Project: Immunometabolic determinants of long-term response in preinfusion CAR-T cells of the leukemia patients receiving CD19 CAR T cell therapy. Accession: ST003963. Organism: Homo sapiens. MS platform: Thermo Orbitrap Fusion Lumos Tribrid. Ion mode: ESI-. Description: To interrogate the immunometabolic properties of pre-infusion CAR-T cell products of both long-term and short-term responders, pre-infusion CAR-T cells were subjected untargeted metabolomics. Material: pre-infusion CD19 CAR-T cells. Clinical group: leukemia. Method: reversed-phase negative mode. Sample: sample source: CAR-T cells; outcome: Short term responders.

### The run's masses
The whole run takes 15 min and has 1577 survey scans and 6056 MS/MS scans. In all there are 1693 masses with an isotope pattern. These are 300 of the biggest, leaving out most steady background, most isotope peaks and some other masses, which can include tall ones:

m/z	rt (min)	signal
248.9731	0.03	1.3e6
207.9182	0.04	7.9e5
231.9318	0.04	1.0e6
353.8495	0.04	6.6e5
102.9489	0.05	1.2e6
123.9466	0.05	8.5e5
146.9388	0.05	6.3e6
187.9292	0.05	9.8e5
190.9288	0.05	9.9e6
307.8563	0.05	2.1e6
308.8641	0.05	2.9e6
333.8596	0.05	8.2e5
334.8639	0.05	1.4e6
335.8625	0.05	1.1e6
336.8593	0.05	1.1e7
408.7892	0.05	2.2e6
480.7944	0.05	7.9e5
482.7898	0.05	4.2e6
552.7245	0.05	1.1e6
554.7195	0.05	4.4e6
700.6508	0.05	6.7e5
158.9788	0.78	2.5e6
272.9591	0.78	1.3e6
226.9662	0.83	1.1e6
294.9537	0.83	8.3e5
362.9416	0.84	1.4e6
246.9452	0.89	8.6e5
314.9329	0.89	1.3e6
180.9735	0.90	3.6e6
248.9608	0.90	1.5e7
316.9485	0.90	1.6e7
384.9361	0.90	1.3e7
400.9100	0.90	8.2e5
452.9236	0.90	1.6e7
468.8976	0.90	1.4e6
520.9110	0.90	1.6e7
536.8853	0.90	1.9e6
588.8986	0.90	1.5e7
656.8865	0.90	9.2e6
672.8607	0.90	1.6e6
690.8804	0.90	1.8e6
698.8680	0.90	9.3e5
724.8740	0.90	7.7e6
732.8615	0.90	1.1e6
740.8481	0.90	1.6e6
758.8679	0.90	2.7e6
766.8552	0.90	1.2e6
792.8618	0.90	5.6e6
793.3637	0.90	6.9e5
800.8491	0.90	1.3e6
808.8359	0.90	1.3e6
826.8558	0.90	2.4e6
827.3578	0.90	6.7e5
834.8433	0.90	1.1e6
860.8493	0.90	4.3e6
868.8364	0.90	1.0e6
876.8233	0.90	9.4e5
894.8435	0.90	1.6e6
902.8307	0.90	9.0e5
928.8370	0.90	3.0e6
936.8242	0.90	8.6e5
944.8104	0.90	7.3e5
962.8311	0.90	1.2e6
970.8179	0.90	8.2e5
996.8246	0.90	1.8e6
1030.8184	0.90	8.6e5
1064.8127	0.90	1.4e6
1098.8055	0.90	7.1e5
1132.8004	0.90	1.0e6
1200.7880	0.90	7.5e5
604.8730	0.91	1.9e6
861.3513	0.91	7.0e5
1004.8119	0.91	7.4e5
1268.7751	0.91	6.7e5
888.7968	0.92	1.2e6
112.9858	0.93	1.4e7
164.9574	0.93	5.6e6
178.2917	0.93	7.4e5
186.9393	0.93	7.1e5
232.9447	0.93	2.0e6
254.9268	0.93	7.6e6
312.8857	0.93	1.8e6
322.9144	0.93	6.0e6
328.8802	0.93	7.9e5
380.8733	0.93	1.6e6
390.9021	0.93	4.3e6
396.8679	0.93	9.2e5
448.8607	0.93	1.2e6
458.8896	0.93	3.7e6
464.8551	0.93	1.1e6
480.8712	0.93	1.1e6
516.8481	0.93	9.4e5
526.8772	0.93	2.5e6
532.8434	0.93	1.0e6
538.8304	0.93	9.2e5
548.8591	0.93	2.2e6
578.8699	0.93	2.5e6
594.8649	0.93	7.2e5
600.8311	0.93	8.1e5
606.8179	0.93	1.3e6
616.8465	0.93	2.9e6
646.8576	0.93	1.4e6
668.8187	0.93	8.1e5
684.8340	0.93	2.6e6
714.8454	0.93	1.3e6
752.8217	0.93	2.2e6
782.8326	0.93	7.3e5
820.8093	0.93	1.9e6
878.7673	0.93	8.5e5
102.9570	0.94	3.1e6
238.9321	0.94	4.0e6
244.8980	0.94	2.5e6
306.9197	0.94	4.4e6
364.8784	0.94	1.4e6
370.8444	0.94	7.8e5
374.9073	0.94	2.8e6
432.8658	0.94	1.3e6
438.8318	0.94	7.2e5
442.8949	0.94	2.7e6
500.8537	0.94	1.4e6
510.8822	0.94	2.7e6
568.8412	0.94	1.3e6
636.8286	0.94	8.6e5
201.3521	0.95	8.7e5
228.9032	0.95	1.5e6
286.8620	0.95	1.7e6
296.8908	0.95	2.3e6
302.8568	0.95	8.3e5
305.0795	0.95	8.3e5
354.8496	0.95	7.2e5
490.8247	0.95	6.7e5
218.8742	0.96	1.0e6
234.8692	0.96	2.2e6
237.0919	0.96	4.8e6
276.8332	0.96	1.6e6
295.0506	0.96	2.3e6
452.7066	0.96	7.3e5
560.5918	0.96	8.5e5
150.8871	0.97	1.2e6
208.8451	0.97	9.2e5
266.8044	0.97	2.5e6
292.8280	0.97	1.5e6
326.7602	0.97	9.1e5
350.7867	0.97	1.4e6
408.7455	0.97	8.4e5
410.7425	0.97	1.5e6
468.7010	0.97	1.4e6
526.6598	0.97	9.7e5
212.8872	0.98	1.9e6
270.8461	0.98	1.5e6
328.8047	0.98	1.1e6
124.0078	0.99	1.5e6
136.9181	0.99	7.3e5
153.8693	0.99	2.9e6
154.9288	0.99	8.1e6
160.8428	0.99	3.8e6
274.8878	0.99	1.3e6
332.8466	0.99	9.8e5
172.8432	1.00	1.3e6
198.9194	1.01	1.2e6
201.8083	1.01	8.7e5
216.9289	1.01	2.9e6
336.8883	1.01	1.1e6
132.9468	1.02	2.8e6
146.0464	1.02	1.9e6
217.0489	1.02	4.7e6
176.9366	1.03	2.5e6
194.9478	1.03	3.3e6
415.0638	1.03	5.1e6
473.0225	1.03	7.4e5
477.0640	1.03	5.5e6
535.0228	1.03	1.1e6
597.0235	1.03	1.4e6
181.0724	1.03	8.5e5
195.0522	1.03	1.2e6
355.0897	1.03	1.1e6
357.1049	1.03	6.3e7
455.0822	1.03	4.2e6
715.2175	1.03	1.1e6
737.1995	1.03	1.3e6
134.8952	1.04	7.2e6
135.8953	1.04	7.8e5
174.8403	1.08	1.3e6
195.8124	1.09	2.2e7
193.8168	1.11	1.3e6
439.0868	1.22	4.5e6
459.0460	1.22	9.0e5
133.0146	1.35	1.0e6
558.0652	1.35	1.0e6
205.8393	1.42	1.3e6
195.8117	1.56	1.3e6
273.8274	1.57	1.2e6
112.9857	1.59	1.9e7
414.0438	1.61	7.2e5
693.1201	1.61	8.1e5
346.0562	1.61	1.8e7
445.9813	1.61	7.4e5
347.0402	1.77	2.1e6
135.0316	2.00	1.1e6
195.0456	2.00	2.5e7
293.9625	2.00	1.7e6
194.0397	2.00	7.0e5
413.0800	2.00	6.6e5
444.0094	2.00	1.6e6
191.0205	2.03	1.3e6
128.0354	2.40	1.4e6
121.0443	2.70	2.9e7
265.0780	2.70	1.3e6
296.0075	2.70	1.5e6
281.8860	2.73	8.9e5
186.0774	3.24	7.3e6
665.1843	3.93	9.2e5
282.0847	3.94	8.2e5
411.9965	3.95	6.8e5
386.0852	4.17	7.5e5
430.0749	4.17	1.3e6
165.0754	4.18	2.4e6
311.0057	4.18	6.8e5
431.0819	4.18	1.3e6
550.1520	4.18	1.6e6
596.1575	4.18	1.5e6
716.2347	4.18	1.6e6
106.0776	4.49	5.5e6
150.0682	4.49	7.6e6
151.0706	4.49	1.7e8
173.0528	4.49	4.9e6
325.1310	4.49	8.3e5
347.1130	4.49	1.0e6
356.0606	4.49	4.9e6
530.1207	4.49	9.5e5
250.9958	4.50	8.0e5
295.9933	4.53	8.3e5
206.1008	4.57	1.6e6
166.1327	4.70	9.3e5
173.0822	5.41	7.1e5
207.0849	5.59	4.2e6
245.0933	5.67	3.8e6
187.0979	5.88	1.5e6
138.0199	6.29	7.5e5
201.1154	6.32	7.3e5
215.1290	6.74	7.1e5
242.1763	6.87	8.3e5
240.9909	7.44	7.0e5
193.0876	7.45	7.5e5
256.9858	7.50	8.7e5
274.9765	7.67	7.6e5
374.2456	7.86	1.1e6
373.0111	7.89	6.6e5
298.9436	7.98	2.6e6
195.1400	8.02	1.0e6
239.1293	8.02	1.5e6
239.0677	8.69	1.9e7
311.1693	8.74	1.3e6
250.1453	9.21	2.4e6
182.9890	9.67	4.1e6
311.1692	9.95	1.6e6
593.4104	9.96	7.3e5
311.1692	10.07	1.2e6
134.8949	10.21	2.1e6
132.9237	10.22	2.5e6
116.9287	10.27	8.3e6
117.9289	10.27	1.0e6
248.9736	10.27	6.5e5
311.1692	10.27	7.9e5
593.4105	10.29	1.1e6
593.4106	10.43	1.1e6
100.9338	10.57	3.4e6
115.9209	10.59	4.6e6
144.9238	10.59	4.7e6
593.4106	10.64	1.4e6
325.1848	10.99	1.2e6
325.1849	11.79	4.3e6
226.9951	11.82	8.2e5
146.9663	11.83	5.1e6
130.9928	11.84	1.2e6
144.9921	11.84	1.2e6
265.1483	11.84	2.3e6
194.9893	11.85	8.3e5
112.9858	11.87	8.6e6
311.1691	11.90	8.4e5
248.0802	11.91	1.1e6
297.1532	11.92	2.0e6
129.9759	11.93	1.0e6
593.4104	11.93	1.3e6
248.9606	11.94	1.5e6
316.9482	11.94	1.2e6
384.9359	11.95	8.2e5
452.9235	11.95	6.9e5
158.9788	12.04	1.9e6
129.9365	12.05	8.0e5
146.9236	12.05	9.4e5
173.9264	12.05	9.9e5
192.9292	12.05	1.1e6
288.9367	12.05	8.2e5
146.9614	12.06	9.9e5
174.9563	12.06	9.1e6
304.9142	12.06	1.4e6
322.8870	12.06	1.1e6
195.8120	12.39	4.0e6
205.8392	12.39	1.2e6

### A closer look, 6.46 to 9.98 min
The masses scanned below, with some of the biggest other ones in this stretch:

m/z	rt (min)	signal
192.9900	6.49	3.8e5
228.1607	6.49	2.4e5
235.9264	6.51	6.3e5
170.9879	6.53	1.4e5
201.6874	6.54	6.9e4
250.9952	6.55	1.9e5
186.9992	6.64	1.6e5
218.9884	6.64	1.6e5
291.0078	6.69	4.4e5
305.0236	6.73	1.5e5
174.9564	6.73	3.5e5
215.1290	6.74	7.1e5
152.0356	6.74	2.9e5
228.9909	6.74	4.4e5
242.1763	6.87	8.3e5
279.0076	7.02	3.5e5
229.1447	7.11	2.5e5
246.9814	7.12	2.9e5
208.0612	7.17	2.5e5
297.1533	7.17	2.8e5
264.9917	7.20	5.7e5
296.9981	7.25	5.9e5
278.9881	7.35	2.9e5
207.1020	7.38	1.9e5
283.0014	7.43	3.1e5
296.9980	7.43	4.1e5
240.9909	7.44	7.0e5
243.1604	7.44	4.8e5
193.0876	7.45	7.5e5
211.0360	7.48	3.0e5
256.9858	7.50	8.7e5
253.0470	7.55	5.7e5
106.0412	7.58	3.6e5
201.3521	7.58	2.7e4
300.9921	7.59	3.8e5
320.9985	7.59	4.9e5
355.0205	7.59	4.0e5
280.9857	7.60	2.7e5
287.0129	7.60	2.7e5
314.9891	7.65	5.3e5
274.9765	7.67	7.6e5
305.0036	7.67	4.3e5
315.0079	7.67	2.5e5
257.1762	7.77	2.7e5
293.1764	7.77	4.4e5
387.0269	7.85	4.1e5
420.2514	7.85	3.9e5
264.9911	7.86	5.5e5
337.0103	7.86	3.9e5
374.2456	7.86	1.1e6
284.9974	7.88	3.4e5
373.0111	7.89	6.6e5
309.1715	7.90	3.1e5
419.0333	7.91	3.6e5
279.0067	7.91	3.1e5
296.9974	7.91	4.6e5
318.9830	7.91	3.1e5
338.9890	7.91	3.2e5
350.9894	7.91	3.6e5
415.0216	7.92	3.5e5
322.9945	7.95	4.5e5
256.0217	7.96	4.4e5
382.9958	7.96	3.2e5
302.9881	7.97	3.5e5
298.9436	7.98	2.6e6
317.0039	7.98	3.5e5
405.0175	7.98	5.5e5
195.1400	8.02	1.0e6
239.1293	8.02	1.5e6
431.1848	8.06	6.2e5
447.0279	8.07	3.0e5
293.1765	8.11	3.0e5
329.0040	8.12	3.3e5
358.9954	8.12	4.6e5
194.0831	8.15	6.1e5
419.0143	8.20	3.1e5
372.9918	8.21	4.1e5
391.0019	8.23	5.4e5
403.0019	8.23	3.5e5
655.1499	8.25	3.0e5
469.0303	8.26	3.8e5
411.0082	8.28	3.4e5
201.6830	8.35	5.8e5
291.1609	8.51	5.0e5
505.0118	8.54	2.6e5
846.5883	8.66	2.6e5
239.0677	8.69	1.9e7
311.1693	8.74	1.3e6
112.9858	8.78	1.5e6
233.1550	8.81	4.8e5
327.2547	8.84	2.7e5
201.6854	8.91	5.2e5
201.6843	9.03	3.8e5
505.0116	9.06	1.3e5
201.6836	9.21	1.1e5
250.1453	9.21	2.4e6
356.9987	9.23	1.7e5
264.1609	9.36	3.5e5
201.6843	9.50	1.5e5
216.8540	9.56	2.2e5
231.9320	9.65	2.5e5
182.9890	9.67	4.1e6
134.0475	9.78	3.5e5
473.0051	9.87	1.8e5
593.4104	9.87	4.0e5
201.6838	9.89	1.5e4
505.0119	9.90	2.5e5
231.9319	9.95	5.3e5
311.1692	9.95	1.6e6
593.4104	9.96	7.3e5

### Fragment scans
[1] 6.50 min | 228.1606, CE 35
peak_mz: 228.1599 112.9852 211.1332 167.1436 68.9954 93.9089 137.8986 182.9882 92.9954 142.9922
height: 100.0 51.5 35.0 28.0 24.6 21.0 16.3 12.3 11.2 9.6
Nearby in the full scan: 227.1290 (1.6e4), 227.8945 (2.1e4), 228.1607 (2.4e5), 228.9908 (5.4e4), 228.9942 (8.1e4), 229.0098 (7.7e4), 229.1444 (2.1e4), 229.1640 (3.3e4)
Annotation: C12H22NO3-; most likely C12H23NO3 as [M-H]-. No structure assigned.

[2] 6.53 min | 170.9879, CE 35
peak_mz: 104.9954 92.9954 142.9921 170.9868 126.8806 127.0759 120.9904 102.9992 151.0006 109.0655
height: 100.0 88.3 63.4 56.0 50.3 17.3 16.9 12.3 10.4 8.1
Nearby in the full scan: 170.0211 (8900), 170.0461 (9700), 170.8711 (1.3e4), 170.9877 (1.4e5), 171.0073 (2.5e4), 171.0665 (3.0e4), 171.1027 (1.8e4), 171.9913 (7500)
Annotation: Ion formula probably C5F5O-.
Structure candidates for C5HF5O [M-H]-, most likely first:
3,4,4,5,5-pentafluorocyclopent-2-en-1-one, O=C1C=C(F)C(F)(F)C1(F)F (7%)
2,3,4,5,6-pentafluoro-2H-pyran, FC1=C(F)C(F)=C(F)C(F)O1 (4%)
O=C1C(F)=CC(F)(F)C1(F)F (in silico) (4%)
none of these (85%)
Annotated peaks:
m/z 92.9954 C3F3- (C2F2O lost)
m/z 104.9954 C4F3- (CF2O lost)
m/z 120.9904 C4F3O- (CF2 lost)
m/z 142.9921 C4F5- (CO lost)
m/z 170.9868 C5F5O- (precursor)

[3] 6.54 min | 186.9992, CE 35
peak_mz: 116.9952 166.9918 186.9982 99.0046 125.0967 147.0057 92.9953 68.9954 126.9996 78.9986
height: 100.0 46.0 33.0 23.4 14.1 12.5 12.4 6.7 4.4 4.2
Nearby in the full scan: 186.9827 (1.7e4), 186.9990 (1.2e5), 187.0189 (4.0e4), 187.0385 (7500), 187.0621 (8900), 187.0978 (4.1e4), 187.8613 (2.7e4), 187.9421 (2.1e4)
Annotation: C6HF6-; most likely C6H2F6 as [M-H]-. No structure assigned. The spectrum may be mixed.
Structure candidates for C6H2F6 [M-H]-, most likely first:
FC(F)(F)C#CC=CC(F)(F)F (in silico) (12%)
none of these (88%)
Annotated peaks:
m/z 68.9954 CF3-
m/z 92.9953 C3F3- (C3HF3 lost)
m/z 99.0046 C5HF2- (CF4 lost)
m/z 116.9952 C5F3- (CHF3 lost)
m/z 166.9918 C6F5- (HF lost)
m/z 186.9982 C6HF6- (precursor)

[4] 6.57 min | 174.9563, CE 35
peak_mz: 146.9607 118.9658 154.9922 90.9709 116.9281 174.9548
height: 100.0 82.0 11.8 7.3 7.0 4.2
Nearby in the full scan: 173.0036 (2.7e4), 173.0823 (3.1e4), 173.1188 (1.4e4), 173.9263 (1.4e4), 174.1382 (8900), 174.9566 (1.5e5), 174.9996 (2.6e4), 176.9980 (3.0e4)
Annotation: Likely calcium adduct ion: CaC3H3O6-.

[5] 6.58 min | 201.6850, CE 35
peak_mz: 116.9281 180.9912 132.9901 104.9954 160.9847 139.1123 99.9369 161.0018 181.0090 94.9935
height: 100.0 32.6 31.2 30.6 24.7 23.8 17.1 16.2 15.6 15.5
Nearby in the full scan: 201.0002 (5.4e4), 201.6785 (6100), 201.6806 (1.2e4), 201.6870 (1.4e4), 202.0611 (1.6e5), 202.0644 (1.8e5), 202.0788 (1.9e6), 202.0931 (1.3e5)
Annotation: No formula scored well. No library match. The spectrum may be mixed.

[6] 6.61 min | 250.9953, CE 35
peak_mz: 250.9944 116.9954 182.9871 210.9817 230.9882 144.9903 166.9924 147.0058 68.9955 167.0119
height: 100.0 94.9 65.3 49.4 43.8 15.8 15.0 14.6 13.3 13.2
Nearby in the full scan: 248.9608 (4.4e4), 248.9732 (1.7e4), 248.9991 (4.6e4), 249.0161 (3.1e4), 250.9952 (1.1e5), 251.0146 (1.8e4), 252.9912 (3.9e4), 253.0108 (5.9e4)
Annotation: Ion formula probably C7H2F7O2-.
Annotated peaks:
m/z 68.9955 CF3-
m/z 116.9954 C5F3-
m/z 144.9903 C3HF4O2-
m/z 230.9882 C7HF6O2- (HF lost)
m/z 250.9944 C7H2F7O2- (precursor)

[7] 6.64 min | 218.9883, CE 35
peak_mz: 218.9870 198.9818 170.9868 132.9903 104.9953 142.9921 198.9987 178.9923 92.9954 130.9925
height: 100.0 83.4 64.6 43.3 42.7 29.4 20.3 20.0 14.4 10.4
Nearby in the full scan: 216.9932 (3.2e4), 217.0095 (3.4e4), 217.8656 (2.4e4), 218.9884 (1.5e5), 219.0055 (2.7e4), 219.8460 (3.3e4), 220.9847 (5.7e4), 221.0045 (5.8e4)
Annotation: Ion formula probably C6HF6O2-.
Structure candidates for C6H2F6O2 [M-H]-, most likely first:
4,4,5,5,6,6-hexafluorocyclohexane-1,3-dione, O=C1CC(=O)C(F)(F)C(F)(F)C1(F)F (8%)
OC1=C(F)C(F)(F)C(F)(F)C(O)=C1F (in silico) (4%)
none of these (88%)
Annotated peaks:
m/z 92.9954 C3F3-
m/z 104.9953 C4F3-
m/z 130.9925 C3F5- (C3HFO2 lost)
m/z 132.9903 C5F3O- (CHF3O lost)
m/z 142.9921 C4F5- (C2HFO2 lost)
m/z 170.9868 C5F5O- (CHFO lost)
m/z 198.9818 C6F5O2- (HF lost)
m/z 218.9870 C6HF6O2- (precursor)

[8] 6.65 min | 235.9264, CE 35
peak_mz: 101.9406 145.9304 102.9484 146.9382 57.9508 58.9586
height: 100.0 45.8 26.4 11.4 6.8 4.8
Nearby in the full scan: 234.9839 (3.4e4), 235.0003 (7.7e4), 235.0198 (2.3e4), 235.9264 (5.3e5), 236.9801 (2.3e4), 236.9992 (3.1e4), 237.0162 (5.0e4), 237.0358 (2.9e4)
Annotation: Likely inorganic or metal-containing ion.

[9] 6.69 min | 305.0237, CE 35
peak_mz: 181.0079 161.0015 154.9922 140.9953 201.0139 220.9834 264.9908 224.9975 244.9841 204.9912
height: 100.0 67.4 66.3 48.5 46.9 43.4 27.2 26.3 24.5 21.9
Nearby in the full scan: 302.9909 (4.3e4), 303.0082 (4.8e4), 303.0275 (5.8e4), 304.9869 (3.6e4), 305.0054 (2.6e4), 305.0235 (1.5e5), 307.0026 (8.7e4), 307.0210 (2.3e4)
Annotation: Likely salt cluster ion: C8H12O8Na3-. This scan alone may not settle the call.

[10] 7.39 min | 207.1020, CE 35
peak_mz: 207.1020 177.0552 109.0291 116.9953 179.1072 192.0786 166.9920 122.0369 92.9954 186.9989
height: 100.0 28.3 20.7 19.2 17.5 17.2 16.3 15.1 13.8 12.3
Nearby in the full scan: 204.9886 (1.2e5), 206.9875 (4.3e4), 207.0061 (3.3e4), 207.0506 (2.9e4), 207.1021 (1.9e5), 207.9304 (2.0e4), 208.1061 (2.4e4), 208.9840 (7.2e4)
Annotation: Ion formula probably C12H15O3-.
Annotated peaks:
m/z 109.0291 C6H5O2- (C6H10O lost)
m/z 122.0369 C7H6O2-•
m/z 177.0552 C10H9O3- (C2H6 lost)
m/z 179.1072 C11H15O2- (CO lost)
m/z 192.0786 C11H12O3-•
m/z 207.1020 C12H15O3- (precursor)

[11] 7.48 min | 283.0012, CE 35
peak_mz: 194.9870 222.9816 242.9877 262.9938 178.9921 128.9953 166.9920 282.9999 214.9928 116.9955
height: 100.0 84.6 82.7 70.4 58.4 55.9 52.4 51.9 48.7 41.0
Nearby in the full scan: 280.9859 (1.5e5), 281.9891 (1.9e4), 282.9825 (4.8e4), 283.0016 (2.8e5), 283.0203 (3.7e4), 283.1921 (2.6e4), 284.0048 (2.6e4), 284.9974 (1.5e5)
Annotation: Mass differences fit HF to 262.9938. No formula scored well. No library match.

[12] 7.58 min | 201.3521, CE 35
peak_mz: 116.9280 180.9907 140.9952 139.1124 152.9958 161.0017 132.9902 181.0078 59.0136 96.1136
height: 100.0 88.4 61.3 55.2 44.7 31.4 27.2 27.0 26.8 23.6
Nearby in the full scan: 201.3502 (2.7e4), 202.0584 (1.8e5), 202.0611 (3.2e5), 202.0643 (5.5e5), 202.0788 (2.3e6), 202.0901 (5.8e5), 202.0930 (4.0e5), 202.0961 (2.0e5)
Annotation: No formula scored well. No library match. The spectrum may be mixed.

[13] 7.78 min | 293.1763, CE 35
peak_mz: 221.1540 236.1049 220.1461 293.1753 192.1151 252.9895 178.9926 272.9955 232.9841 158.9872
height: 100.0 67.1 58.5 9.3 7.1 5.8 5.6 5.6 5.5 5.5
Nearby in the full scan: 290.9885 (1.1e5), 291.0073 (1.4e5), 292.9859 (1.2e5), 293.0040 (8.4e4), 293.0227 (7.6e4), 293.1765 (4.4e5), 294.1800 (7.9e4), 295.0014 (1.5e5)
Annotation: Candidate ion formulas, none certain: C17H25O4- 0.87. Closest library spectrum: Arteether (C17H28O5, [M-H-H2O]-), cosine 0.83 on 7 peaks; too weak to name it.

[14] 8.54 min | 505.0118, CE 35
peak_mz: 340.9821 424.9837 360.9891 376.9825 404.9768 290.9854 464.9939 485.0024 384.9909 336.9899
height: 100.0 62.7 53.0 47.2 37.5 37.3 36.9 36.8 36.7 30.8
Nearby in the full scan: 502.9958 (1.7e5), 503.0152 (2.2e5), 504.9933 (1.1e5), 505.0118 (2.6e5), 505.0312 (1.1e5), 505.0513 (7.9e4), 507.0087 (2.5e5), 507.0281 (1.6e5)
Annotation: Likely metal adduct ion. The spectrum may be mixed.

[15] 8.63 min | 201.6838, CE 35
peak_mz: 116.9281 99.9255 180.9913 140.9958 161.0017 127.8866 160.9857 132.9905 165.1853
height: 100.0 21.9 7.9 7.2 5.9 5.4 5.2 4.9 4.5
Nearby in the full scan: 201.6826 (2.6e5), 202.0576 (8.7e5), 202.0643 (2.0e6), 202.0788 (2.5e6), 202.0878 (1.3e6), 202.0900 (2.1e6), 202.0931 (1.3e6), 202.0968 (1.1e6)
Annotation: Likely inorganic or metal-containing ion. The spectrum may be mixed.

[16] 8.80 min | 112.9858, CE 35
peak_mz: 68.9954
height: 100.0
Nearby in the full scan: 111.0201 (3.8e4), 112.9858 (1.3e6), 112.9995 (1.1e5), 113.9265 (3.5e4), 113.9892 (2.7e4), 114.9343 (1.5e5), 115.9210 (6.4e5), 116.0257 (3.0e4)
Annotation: [M-H]- of C2HF3O2; best candidate, uncertain: Trifluoroacetic acid, O=C(O)C(F)(F)F. Class: Carboxylic acids and derivatives. This scan alone may not settle the call.
Structure candidates for C2HF3O2 [M-H]-, most likely first:
Trifluoroacetic acid, O=C(O)C(F)(F)F (55%)
2,2-difluoro-2-hydroxyacetyl fluoride, O=C(F)C(O)(F)F (6%)
3,3,4-trifluorodioxetane, FC1OOC1(F)F (4%)
none of these (35%)
Annotated peaks:
m/z 68.9954 CF3- (CO2 lost)

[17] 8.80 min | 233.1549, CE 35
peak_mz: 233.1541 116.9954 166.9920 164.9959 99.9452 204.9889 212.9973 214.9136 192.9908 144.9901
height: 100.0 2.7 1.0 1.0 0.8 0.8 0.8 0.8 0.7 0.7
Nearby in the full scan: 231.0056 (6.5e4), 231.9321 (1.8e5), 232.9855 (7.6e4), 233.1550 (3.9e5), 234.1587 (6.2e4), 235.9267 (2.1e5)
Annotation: Composition C15H21O2-; not identified further.

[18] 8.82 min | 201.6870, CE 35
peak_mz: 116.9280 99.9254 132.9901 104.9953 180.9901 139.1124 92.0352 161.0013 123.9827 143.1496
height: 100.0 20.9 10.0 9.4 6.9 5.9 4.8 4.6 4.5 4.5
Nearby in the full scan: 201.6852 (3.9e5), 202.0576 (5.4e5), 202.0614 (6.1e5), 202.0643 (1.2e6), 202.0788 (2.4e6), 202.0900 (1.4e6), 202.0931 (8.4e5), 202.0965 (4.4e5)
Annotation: Likely inorganic or metal-containing ion. The spectrum may be mixed.

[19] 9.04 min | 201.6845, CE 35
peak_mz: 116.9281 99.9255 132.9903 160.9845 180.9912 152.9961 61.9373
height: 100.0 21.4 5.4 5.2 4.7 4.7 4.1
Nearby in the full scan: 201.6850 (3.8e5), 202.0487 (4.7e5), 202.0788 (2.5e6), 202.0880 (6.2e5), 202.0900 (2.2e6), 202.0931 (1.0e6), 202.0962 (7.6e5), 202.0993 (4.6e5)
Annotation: Likely inorganic or metal-containing ion. The spectrum may be mixed.

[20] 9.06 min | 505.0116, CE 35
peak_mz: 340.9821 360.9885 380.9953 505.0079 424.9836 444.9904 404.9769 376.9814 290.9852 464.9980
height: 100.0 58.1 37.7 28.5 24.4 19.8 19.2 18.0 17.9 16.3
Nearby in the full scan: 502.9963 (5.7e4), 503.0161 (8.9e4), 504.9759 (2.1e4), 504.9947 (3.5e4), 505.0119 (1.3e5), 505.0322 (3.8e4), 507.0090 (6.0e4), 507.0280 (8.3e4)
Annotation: Likely metal adduct ion.

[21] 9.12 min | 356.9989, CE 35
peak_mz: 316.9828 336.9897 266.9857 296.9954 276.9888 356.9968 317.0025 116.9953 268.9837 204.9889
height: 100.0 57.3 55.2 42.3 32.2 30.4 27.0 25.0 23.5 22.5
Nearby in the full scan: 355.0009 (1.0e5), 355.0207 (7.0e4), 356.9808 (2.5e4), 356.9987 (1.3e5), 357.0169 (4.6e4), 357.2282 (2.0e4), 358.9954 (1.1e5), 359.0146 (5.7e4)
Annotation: No formula scored well. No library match.

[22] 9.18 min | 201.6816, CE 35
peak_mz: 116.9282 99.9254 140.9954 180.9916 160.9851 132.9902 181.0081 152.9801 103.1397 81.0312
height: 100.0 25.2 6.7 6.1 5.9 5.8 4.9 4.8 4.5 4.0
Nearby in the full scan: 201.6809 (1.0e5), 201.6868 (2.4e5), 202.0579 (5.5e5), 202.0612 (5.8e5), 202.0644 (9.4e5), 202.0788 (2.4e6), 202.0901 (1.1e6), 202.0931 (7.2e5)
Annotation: Likely inorganic or metal-containing ion. The spectrum may be mixed.

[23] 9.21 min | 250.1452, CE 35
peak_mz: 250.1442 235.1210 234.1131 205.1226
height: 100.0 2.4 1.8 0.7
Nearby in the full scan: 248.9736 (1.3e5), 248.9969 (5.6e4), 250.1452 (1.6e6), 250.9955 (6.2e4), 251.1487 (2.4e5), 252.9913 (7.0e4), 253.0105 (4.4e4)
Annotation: [M-H]- of C14H21NO3; probably 2,6-Di-tert-butyl-4-nitrophenol, CC(C)(C)c1cc([N+](=O)[O-])cc(C(C)(C)C)c1O or a near isomer.
Structure candidates for C14H21NO3 [M-H]-, most likely first:
2,6-Di-tert-butyl-4-nitrophenol, CC(C)(C)c1cc([N+](=O)[O-])cc(C(C)(C)C)c1O (41%)
2,4-di-tert-butyl-6-nitrophenol, CC(C)(C)c1cc([N+](=O)[O-])c(O)c(C(C)(C)C)c1 (6%)
none of these (53%)
Annotated peaks:
m/z 205.1226 C13H17O2- (CH3NO lost)
m/z 234.1131 C13H16NO3- (CH4 lost)
m/z 235.1210 C13H17NO3-•
m/z 250.1442 C14H20NO3- (precursor)

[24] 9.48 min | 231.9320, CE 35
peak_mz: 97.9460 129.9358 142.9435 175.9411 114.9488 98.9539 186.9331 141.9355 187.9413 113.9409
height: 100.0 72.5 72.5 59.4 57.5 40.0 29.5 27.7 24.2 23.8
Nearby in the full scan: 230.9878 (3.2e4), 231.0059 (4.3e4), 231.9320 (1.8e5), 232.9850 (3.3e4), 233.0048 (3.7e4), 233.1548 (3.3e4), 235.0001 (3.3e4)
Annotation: Likely inorganic or metal-containing ion.

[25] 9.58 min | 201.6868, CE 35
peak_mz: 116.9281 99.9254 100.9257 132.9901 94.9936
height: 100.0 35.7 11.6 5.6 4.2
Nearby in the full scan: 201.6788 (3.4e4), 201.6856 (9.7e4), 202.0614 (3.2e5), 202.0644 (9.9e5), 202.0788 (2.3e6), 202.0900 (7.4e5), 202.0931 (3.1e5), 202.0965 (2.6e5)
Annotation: Likely inorganic or metal-containing ion. The spectrum may be mixed.

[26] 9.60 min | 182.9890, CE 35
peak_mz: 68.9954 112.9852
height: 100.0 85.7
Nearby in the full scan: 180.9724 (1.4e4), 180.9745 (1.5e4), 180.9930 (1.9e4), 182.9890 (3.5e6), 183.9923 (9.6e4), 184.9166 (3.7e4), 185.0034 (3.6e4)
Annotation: Composition C3HF6O2-; not identified further. This scan alone may not settle the call.
Annotated peaks:
m/z 68.9954 CF3-
m/z 112.9852 C2F3O2- (CHF3 lost)

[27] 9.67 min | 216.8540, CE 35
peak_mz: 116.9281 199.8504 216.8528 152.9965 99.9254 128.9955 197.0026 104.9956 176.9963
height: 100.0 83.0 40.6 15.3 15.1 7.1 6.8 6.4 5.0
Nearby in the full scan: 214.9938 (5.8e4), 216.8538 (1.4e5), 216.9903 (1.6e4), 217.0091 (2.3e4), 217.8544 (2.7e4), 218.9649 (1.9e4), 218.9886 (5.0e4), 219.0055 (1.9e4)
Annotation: Likely inorganic or metal-containing ion. This scan alone may not settle the call.

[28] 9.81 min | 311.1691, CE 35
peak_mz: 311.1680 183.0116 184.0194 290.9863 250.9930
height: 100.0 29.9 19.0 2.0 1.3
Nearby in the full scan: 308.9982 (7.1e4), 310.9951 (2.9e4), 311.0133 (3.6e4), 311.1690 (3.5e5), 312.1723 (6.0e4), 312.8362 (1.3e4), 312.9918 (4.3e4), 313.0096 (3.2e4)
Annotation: C17H27O3S-; most likely C17H28O3S as [M-H]-. No structure assigned.
Structure candidates for C17H28O3S [M-H]-, most likely first:
4-undecan-2-ylbenzenesulfonic acid, CCCCCCCCCC(C)c1ccc(S(=O)(=O)O)cc1 (19%)
none of these (81%)
Annotated peaks:
m/z 183.0116 C8H7O3S-
m/z 184.0194 C8H8O3S-•
m/z 311.1680 C17H27O3S- (precursor)

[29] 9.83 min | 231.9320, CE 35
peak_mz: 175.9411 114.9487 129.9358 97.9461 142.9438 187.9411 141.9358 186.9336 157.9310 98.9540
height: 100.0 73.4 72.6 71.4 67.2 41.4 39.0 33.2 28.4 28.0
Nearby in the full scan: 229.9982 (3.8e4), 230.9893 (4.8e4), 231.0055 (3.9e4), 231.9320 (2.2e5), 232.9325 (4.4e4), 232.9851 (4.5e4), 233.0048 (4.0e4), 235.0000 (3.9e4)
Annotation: Likely inorganic or metal-containing ion.

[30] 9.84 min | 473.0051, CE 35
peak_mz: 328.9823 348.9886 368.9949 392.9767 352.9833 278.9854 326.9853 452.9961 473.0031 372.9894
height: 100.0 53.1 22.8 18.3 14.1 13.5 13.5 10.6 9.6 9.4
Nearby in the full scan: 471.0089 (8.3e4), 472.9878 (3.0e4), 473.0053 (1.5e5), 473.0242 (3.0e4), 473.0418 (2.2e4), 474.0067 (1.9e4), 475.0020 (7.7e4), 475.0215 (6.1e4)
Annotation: Likely metal adduct ion.

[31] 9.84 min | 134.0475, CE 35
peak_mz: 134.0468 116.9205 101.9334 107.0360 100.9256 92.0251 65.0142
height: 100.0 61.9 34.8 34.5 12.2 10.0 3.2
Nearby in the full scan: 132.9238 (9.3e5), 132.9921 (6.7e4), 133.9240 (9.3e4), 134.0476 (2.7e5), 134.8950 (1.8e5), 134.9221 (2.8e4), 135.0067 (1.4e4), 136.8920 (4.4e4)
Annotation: Composition C5H4N5-; not identified further.

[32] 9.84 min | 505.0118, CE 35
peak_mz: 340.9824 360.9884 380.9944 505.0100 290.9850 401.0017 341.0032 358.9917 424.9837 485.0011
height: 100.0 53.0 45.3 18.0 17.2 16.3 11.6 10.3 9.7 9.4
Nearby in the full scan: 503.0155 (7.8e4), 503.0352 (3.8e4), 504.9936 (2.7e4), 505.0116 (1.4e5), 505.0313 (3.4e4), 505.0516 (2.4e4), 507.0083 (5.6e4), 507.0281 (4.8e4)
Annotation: Likely inorganic or metal-containing ion.

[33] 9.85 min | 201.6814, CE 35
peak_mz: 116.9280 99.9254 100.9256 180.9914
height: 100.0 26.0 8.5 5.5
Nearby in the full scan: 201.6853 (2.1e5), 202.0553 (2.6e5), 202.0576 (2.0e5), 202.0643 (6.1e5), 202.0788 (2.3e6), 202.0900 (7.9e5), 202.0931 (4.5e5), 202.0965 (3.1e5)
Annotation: Likely inorganic or metal-containing ion. The spectrum may be mixed.

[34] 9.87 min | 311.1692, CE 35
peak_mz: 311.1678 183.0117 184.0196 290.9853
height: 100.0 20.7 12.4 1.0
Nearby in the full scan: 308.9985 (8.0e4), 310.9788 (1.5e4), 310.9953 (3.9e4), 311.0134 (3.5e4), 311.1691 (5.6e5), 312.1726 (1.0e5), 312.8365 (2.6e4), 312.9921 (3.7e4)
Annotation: C17H27O3S-; most likely C17H28O3S as [M-H]-. No structure assigned.
Structure candidates for C17H28O3S [M-H]-, most likely first:
4-undecan-2-ylbenzenesulfonic acid, CCCCCCCCCC(C)c1ccc(S(=O)(=O)O)cc1 (19%)
none of these (81%)
Annotated peaks:
m/z 183.0117 C8H7O3S-
m/z 184.0196 C8H8O3S-•
m/z 311.1678 C17H27O3S- (precursor)

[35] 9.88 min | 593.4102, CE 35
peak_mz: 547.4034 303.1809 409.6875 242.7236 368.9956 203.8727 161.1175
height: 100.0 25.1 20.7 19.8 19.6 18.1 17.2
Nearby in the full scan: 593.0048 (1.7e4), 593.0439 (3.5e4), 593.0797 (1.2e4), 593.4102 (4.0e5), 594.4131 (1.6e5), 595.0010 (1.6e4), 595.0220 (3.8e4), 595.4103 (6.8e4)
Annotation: Candidate ion formulas, none certain: C31H63O6P2- 0.19. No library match.

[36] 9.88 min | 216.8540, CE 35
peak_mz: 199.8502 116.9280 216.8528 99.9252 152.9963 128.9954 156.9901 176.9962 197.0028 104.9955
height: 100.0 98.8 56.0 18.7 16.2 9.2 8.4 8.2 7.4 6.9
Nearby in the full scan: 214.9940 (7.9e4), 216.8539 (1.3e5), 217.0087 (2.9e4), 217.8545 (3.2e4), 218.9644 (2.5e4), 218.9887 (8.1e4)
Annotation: Likely inorganic or metal-containing ion. This scan alone may not settle the call.

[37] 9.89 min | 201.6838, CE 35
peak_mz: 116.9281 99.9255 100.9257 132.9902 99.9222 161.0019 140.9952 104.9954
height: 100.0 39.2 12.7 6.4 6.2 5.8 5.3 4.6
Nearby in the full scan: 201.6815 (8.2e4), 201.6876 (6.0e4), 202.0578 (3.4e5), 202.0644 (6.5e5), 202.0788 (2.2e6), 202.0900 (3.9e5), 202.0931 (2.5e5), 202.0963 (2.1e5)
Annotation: Likely inorganic or metal-containing ion. The spectrum may be mixed.

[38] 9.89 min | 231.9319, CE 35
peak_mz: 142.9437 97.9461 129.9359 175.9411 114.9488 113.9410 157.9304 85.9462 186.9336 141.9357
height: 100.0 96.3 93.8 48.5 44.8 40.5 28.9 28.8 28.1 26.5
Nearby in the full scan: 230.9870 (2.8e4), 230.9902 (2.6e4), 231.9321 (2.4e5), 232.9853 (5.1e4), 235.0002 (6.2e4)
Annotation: Likely inorganic or metal-containing ion.

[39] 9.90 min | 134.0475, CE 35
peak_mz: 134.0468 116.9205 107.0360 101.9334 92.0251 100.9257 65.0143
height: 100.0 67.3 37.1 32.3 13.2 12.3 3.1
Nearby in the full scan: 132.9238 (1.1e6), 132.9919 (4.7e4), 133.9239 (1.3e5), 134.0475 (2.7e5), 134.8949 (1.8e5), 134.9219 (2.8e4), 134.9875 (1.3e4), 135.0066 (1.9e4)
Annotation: Composition C5H4N5-; not identified further.

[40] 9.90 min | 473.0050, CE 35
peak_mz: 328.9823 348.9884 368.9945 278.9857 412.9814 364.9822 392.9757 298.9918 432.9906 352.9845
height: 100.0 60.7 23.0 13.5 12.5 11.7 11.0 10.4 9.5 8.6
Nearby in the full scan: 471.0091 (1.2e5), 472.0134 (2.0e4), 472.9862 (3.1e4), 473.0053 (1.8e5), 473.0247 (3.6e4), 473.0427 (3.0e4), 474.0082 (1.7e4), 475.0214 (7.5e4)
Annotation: Likely metal adduct ion.

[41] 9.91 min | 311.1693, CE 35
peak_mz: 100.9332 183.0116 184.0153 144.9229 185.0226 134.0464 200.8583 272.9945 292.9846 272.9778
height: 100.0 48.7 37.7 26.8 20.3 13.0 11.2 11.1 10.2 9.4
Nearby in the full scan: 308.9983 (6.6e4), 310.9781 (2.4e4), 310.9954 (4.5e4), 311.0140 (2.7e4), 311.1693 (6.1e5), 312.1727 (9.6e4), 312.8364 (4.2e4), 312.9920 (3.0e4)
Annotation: Composition C17H27O3S-; not identified further. This scan alone may not settle the call. Some main peaks are unassigned, so the spectrum may be mixed.

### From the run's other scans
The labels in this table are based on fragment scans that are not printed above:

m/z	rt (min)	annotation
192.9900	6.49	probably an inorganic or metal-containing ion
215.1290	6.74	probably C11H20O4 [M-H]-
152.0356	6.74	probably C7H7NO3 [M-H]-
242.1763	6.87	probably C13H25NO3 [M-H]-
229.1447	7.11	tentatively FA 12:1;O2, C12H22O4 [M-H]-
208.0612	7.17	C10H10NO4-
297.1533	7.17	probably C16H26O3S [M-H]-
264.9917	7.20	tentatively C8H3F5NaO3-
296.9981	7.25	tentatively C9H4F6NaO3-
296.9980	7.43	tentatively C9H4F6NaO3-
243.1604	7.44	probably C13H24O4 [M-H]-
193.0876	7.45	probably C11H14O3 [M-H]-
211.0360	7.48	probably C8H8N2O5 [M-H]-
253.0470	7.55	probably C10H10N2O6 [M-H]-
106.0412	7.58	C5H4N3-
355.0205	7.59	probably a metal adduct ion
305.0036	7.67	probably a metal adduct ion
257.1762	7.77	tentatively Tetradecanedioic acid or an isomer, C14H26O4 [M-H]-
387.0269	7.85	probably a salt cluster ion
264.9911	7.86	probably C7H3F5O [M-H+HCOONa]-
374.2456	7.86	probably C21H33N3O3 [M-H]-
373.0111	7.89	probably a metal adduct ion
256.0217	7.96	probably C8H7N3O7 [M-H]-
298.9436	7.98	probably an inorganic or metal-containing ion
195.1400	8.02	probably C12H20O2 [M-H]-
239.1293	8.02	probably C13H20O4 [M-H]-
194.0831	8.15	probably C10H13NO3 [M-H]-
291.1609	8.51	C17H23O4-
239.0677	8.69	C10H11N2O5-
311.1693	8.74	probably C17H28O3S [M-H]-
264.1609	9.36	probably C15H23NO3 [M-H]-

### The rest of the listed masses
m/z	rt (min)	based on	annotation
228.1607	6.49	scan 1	probably C12H23NO3 [M-H]-
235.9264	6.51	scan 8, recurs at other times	probably an inorganic or metal-containing ion (perhaps background, or a peak's tail)
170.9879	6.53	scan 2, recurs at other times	tentatively C5F5O- (perhaps background, or a peak's tail)
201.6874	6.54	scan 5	no label
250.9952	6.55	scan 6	tentatively C7H2F7O2-
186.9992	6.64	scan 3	probably C6H2F6 [M-H]- (the spectrum may be mixed)
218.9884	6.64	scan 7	tentatively C6HF6O2-
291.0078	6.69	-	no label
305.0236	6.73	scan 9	probably a salt cluster ion
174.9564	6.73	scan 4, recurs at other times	probably a calcium adduct ion (perhaps background, or a peak's tail)
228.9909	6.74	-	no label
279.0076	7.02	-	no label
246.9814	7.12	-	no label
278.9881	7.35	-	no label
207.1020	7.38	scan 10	tentatively C12H15O3-
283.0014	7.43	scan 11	no label
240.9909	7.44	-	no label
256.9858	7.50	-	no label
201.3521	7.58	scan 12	no label
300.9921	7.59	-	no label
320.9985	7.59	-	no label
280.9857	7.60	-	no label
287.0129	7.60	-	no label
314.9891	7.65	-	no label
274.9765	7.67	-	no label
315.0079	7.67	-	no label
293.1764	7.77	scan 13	no label
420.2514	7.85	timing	probably [M+HCOO]- of the molecule that gives 374.2456 (C21H33N3O3)
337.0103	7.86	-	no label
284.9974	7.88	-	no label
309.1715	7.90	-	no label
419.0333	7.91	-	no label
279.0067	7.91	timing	probably [M-H+CH3COONa]- of the molecule that gives 264.9911 (C7H3F5O)
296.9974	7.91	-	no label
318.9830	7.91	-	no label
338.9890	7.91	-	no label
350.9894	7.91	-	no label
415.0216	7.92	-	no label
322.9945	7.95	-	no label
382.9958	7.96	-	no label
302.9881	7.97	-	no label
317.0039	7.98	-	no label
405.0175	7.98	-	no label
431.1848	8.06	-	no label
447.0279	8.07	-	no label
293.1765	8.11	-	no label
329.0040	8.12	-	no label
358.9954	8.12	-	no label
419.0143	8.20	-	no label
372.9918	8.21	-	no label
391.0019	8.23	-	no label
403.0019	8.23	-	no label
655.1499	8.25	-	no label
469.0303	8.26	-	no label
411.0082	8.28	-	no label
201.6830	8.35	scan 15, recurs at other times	probably an inorganic or metal-containing ion (perhaps background, or a peak's tail)
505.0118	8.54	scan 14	probably a metal adduct ion
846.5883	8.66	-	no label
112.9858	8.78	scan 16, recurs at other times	tentatively Trifluoroacetic acid, C2HF3O2 [M-H]-, usually a lab contaminant (perhaps background, or a peak's tail)
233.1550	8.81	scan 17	probably C15H21O2-
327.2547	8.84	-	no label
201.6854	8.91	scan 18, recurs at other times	probably an inorganic or metal-containing ion (perhaps background, or a peak's tail)
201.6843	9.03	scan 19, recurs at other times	probably an inorganic or metal-containing ion (perhaps background, or a peak's tail)
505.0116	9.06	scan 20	probably a metal adduct ion
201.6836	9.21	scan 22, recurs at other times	probably an inorganic or metal-containing ion (perhaps background, or a peak's tail)
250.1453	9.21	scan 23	likely 2,6-Di-tert-butyl-4-nitrophenol or an isomer, C14H21NO3 [M-H]-, usually a lab contaminant
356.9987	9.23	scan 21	no label
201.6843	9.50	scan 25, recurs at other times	probably an inorganic or metal-containing ion (perhaps background, or a peak's tail)
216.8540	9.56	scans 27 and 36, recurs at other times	probably an inorganic or metal-containing ion (perhaps background, or a peak's tail)
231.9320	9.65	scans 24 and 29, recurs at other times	probably an inorganic or metal-containing ion (perhaps background, or a peak's tail)
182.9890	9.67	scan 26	probably C3HF6O2-
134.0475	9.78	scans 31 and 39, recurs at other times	probably C5H4N5- (perhaps background, or a peak's tail)
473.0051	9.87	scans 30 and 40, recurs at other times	probably a metal adduct ion (perhaps background, or a peak's tail)
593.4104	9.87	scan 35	no label
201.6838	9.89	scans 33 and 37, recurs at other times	probably an inorganic or metal-containing ion (perhaps background, or a peak's tail)
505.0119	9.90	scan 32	probably an inorganic or metal-containing ion
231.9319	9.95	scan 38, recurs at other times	probably an inorganic or metal-containing ion (perhaps background, or a peak's tail)
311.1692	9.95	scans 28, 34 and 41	probably C17H28O3S [M-H]-
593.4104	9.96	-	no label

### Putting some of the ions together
- At 7.86 min, 2 masses probably come from one molecule, C21H33N3O3: 374.2456 [M-H]- and 420.2514 [M+HCOO]-.
- At 7.86 min, 2 masses probably come from one molecule, C7H3F5O: 264.9911 [M-H+HCOONa]- and 279.0067 [M-H+CH3COONa]-.